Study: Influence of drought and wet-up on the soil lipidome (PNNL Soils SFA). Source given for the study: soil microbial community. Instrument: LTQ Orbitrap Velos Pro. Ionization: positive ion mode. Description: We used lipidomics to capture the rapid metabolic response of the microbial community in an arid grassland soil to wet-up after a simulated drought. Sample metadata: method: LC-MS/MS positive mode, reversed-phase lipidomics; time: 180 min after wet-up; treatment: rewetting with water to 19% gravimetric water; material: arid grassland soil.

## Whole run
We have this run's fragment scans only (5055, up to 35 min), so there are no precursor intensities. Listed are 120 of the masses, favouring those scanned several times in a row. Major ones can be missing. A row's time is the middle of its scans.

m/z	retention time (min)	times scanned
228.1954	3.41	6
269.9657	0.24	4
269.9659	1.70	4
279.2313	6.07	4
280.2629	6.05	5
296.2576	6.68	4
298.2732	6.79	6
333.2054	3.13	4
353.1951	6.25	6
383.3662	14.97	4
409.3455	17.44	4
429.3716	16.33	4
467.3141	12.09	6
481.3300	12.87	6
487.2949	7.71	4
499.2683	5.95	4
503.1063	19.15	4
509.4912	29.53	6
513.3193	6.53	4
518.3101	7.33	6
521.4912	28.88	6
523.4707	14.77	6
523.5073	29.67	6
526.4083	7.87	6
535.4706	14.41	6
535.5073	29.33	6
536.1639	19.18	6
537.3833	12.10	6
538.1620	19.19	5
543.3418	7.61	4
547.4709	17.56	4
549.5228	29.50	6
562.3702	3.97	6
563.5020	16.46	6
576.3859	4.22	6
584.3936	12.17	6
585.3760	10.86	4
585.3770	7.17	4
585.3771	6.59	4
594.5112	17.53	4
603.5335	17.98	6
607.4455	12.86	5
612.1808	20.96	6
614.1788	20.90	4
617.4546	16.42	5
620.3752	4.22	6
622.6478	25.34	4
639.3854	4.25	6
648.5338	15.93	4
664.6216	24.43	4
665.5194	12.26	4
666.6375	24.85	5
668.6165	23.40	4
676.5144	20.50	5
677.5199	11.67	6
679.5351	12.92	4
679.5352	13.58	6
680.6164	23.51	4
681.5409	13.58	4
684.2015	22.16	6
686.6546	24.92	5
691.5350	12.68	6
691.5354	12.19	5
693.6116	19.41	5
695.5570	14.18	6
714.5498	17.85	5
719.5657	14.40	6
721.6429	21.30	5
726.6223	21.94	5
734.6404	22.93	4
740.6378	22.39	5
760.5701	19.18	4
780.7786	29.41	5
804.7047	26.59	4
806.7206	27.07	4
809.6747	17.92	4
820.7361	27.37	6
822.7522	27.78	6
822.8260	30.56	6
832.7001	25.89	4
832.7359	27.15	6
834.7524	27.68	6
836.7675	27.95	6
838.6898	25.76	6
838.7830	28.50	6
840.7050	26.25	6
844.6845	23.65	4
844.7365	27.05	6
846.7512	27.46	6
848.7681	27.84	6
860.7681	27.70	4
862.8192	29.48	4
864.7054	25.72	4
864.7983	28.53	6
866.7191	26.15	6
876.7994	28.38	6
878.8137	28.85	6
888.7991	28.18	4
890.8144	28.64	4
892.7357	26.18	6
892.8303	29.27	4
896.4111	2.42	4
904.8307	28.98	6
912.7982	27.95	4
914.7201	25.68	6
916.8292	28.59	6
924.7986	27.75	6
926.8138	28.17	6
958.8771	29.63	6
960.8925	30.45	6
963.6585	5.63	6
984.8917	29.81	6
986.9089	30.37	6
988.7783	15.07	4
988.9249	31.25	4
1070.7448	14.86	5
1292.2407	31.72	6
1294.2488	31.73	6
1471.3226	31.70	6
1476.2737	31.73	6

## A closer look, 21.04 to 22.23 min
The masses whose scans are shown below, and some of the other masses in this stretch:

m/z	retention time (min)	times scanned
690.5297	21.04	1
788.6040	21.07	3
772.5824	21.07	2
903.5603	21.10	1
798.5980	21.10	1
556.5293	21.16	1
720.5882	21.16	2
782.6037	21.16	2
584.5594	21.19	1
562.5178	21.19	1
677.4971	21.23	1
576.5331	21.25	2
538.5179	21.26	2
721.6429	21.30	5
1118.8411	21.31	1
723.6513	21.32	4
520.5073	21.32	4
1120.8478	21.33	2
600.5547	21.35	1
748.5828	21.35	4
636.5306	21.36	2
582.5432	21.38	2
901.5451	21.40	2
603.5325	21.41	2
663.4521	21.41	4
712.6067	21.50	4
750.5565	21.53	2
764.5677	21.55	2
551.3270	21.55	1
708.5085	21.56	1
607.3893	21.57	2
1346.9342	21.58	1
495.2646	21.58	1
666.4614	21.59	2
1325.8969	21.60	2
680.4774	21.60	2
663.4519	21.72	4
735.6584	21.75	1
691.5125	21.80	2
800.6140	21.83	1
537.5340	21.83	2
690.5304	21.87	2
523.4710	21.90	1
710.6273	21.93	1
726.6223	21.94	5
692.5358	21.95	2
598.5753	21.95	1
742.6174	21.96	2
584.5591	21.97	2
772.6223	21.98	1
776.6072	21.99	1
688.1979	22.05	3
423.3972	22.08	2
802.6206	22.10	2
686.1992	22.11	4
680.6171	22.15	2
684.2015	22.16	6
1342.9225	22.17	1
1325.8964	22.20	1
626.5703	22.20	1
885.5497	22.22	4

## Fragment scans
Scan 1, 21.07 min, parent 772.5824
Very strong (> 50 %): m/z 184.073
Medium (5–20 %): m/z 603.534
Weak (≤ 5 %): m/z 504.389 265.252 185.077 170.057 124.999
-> Ion formula C43H83NO8P+; adduct and structure open. Estimated probability 0.99. Class: Glycerophospholipids.
Fragment ions: 603.534: C39H71O4+; 184.073: C5H15NO4P+

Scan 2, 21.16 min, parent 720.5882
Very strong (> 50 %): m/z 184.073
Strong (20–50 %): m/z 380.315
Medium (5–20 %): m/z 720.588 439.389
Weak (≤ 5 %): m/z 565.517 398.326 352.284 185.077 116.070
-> Lipid: PC O-32:0 (C40H82NO7P, [M+H]+).
Fragment ions: 720.588: C40H83NO7P+ (precursor); 380.315: C23H42NO3+; 184.073: C5H15NO4P+

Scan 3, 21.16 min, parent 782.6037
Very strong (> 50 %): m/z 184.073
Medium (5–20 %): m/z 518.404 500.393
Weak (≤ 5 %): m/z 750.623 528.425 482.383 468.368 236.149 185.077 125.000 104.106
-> Tentative composition C45H85NO7P+. Estimated probability 0.85.
Fragment ions: 184.073: C5H15NO4P+

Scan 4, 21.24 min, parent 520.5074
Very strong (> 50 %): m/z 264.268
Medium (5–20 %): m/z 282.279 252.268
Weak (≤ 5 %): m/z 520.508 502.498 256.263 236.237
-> Ion formula C34H66NO2+; adduct and structure open. Estimated probability 1.00. Class: Sphingolipids.
Fragment ions: 520.508: C34H66NO2+ (precursor); 282.279: C18H36NO+; 264.268: C18H34N+; 252.268: C17H34N+; 236.237: C16H30N+

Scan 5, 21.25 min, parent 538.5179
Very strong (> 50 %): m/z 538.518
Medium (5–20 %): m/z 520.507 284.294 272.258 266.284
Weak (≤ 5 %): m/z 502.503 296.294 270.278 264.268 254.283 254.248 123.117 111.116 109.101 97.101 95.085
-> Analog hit: Cer 34:0;O3 | [M+H]+ | delta -18.0106 | -H2O. Ion formula C34H68NO3+. Reads as water lost: an anhydro form, or an in-source dehydration ion of the same compound. Treat the relationship as a lead only.
Fragment ions: 538.518: C34H68NO3+ (precursor); 520.507: C34H66NO2+ loss of H2O; 284.294: C18H38NO+; 272.258: C16H34NO2+; 266.284: C18H36N+; 254.283: C17H36N+; 254.248: C16H32NO+; 123.117: C9H15+; 111.116: C8H15+; 109.101: C8H13+; 97.101: C7H13+; 95.085: C7H11+

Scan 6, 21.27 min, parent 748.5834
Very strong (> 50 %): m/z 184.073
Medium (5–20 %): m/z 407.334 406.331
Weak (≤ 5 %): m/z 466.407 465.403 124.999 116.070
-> phosphatidylcholine; PC 33:0; C41H82NO8P; [M+H]+.
Fragment ions: 406.331: C25H44NO3+; 184.073: C5H15NO4P+

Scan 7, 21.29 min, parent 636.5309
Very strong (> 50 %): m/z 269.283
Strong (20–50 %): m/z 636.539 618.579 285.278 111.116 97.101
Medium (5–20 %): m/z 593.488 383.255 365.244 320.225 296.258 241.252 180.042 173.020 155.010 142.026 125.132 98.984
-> [M+H]+ of PE O-30:0, C35H74NO6P. Estimated probability 0.90.
Fragment ions: 593.488: C33H70O6P+ loss of C2H5N; 383.255: C18H40O6P+; 365.244: C18H38O5P+; 296.258: C18H34NO2+; 285.278: C18H37O2+; 269.283: C18H37O+; 241.252: C16H33O+; 180.042: C5H11NO4P+; 173.020: C3H10O6P+; 155.010: C3H8O5P+; 142.026: C2H9NO4P+; 125.132: C9H17+; 111.116: C8H15+; 98.984: H4O4P+; 97.101: C7H13+

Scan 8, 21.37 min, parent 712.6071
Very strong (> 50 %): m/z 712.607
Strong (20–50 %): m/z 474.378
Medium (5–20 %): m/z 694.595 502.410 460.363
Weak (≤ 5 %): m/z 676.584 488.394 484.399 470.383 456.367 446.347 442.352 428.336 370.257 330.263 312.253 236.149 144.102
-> Level 3: DGTS 32:0 | C42H81NO7 | [M+H]+.
Fragment ions: 712.607: C42H82NO7+ (precursor); 694.595: C42H80NO6+ loss of H2O; 676.584: C42H78NO5+ loss of 2 H2O; 502.410: C28H56NO6+; 488.394: C27H54NO6+; 484.399: C28H54NO5+; 474.378: C26H52NO6+; 470.383: C27H52NO5+; 460.363: C25H50NO6+; 456.367: C26H50NO5+; 446.347: C24H48NO6+; 442.352: C25H48NO5+; 428.336: C24H46NO5+; 236.149: C10H22NO5+

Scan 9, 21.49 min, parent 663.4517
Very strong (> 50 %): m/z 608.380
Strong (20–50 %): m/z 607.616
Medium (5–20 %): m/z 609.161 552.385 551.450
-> Ion formula C42H64O4P+; adduct and structure open. This scan alone may not settle the call. Much of the strong signal is not assigned to this ion.

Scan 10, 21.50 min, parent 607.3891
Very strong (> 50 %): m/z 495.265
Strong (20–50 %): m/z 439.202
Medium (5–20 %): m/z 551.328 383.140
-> Likely formula C38H55O4P ([M+H]+, ion C38H56O4P+). Estimated probability 0.88.
Chance of each structure for C38H55O4P [M+H]+: CC(C)(C)c1ccc(OP(=O)(Oc2ccc(C(C)(C)C)cc2C(C)(C)C)Oc2ccc(C(C)(C)C)cc2C(C)(C)C)cc1 (in silico) (16%); (2-tert-butylphenyl) bis(2,4-ditert-butylphenyl) phosphate, CC(C)(C)c1ccc(OP(=O)(Oc2ccccc2C(C)(C)C)Oc2ccc(C(C)(C)C)cc2C(C)(C)C)c(C(C)(C)C)c1 (4%); not listed (80%)
Fragment ions: 551.328: C34H48O4P+ loss of C4H8; 495.265: C30H40O4P+; 439.202: C26H32O4P+; 383.140: C22H24O4P+

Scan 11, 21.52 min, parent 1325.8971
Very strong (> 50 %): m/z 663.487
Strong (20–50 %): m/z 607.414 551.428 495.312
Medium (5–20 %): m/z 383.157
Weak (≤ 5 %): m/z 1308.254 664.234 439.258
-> Ion formula C84H127O8P2+; adduct and structure open. This ion alone may not settle the call. Much of the strong signal is not assigned to this ion.

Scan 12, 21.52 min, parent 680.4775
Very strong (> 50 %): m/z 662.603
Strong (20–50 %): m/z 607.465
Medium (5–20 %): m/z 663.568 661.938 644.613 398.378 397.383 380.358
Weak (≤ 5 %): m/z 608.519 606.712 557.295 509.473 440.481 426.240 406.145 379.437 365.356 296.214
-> Tentative composition C42H67NO4P+. This ion alone may not settle the call. Much of the strong signal is not assigned to this ion.

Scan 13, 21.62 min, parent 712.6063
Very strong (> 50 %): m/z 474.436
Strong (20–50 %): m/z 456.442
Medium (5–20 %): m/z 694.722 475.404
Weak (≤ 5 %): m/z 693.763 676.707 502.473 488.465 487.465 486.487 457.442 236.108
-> Ion formula C42H82NO7+; adduct and structure open. This scan alone may not settle the call.

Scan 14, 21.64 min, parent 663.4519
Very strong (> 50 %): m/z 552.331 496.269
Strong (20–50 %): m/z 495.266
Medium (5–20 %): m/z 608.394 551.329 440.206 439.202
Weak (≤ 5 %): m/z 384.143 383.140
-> Ion formula C42H64O4P+; adduct and structure open.

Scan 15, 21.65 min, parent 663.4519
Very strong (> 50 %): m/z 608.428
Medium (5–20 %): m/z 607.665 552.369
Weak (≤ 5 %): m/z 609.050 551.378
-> Ion formula C42H64O4P+; adduct and structure open. This scan alone may not settle the call.

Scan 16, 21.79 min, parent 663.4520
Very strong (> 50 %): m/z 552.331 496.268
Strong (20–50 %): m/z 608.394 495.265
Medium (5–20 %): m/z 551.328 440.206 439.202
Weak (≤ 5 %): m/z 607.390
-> Ion formula C42H64O4P+; adduct and structure open.

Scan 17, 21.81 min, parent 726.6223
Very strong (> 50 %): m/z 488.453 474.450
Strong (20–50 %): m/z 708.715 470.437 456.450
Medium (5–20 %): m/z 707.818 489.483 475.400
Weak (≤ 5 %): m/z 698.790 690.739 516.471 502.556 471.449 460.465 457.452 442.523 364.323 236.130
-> Ion formula C43H84NO7+; adduct and structure open. This scan alone may not settle the call.

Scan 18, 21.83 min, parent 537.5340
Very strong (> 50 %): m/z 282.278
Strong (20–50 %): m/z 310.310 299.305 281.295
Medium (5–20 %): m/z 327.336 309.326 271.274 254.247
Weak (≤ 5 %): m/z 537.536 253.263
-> [M+H]+ of C34H68N2O2; a weak lead is N-[2-(hexadecanoylamino)ethyl]hexadecanamide, CCCCCCCCCCCCCCCC(=O)NCCNC(=O)CCCCCCCCCCCCCCC or something close to it. Estimated probability 0.57.
Fragment ions: 537.536: C34H69N2O2+ (precursor); 327.336: C20H43N2O+; 310.310: C20H40NO+; 309.326: C20H41N2+; 299.305: C18H39N2O+; 282.278: C18H36NO+; 281.295: C18H37N2+; 271.274: C16H35N2O+; 254.247: C16H32NO+; 253.263: C16H33N2+

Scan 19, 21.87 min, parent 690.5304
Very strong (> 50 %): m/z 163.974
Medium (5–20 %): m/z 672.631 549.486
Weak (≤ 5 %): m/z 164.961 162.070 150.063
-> Reads as inorganic or metal-containing ion. Estimated probability 0.65.

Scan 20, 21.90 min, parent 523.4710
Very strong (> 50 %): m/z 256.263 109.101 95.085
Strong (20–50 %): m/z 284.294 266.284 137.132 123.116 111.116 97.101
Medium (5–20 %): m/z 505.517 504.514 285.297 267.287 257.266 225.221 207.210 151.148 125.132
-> Small ions: 151.148 C11H19+, 137.132 C10H17+, 125.132 C9H17+, 123.116 C9H15+, 111.116 C8H15+, 109.101 C8H13+, 97.101 C7H13+, 95.085 C7H11+.

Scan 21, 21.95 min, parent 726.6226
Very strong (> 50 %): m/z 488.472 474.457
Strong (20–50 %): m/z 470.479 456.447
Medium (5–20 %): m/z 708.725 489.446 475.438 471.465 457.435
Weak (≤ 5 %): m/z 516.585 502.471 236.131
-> Ion formula C43H84NO7+; adduct and structure open. This scan alone may not settle the call.

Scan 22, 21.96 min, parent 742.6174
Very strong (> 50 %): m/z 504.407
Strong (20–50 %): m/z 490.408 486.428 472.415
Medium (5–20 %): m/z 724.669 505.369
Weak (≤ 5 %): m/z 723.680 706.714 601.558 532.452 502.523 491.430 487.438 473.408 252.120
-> Ion formula C43H84NO8+; adduct and structure open. This scan alone may not settle the call.

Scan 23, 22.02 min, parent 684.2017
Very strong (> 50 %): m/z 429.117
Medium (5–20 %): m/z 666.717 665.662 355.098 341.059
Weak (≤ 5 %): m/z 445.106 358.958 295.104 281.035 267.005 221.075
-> Reads as siloxane background ion. This scan alone may not settle the call. Estimated probability 0.93.

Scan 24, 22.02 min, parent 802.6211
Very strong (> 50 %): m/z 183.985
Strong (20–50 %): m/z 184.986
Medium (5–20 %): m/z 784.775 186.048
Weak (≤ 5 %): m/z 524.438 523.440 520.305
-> Tentative composition C45H87NO8P+. What was isolated is the M+2 isotope of that ion.

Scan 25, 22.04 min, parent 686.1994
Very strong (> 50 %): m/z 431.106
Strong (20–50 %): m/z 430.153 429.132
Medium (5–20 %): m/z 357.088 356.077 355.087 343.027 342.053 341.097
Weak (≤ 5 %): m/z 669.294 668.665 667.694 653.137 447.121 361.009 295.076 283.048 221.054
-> Reads as siloxane background ion. This scan alone may not settle the call. Estimated probability 0.93.

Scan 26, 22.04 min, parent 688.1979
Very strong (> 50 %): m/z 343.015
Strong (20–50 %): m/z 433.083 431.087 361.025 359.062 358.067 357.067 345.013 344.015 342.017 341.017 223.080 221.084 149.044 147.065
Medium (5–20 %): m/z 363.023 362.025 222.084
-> Small ions: 149.044 C5H9O5+, 147.065 C6H11O4+.

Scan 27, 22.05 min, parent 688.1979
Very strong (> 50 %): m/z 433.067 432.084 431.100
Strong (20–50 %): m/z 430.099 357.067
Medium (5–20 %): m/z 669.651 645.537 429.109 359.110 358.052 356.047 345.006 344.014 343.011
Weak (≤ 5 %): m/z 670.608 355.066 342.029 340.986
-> Tentative formulas, best first: C34H35NNaO13+, score 0.13.

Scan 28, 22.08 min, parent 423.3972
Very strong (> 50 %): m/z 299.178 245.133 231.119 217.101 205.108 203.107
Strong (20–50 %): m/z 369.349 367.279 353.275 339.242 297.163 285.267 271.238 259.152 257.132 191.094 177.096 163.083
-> Tentative composition C31H51+. This scan alone may not settle the call. Much of the strong signal is not assigned to this ion.

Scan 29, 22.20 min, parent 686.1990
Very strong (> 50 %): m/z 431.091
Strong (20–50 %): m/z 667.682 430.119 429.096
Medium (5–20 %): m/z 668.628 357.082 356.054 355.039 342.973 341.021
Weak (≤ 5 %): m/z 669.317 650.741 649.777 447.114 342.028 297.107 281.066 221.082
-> Reads as siloxane background ion. This scan alone may not settle the call. Estimated probability 0.93.

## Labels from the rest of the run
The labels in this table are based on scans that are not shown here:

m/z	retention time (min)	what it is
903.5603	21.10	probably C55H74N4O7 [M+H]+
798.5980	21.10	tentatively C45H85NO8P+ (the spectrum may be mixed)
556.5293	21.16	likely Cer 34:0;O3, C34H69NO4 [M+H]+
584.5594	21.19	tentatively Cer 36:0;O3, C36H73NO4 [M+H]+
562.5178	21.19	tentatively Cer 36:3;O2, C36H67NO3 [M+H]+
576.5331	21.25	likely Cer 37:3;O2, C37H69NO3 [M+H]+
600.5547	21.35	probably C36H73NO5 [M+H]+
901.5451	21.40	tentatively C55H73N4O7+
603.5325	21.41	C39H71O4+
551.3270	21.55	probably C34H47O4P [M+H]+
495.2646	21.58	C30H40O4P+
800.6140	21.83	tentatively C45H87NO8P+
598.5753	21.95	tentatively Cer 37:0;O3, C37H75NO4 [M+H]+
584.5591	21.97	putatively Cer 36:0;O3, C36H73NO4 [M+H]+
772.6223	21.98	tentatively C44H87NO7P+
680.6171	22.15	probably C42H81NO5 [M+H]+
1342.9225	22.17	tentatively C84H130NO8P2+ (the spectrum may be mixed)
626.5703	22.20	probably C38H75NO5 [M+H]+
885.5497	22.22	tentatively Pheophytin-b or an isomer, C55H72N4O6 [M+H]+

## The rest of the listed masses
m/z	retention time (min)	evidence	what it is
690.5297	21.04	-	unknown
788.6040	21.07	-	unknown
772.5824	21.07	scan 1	C43H83NO8P+
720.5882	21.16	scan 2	PC O-32:0, C40H82NO7P [M+H]+
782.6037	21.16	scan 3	tentatively C45H85NO7P+
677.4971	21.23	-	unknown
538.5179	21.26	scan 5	C34H68NO3+
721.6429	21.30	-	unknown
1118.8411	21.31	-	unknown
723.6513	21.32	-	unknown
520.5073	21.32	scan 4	C34H66NO2+
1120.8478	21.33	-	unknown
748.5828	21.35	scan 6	PC 33:0, C41H82NO8P [M+H]+
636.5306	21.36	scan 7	PE O-30:0, C35H74NO6P [M+H]+
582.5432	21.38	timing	probably [M+H-H2O]+ of the molecule that gives 600.5547 (C36H73NO5)
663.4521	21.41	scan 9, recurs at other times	probably C42H64O4P+ (the spectrum may be mixed) (perhaps background, or a peak's tail)
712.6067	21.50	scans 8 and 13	DGTS 32:0, C42H81NO7 [M+H]+
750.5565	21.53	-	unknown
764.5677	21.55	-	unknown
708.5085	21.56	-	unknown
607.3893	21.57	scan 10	probably C38H55O4P [M+H]+
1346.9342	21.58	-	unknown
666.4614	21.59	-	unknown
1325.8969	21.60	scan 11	probably C84H127O8P2+ (the spectrum may be mixed)
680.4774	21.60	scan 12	tentatively C42H67NO4P+ (the spectrum may be mixed)
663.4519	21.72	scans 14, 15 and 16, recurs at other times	probably C42H64O4P+ (perhaps background, or a peak's tail)
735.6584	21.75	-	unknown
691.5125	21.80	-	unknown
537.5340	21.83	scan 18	tentatively N-[2-(hexadecanoylamino)ethyl]hexadecanamide or an isomer, C34H68N2O2 [M+H]+, usually a lab contaminant
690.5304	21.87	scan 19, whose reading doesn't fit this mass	unknown
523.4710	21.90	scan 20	unknown
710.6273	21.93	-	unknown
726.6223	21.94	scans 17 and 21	probably C43H84NO7+
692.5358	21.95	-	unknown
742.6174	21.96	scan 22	probably C43H84NO8+
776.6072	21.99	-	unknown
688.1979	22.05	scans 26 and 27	unknown
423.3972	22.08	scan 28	tentatively C31H51+ (the spectrum may be mixed)
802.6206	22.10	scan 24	perhaps an isotope peak of C45H87NO8P+
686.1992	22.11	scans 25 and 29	probably a siloxane background ion
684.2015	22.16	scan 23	probably a siloxane background ion
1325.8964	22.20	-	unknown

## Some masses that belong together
- At 21.35 min, 2 masses probably come from one molecule, C36H73NO5: 600.5547 [M+H]+ and 582.5432 [M+H-H2O]+.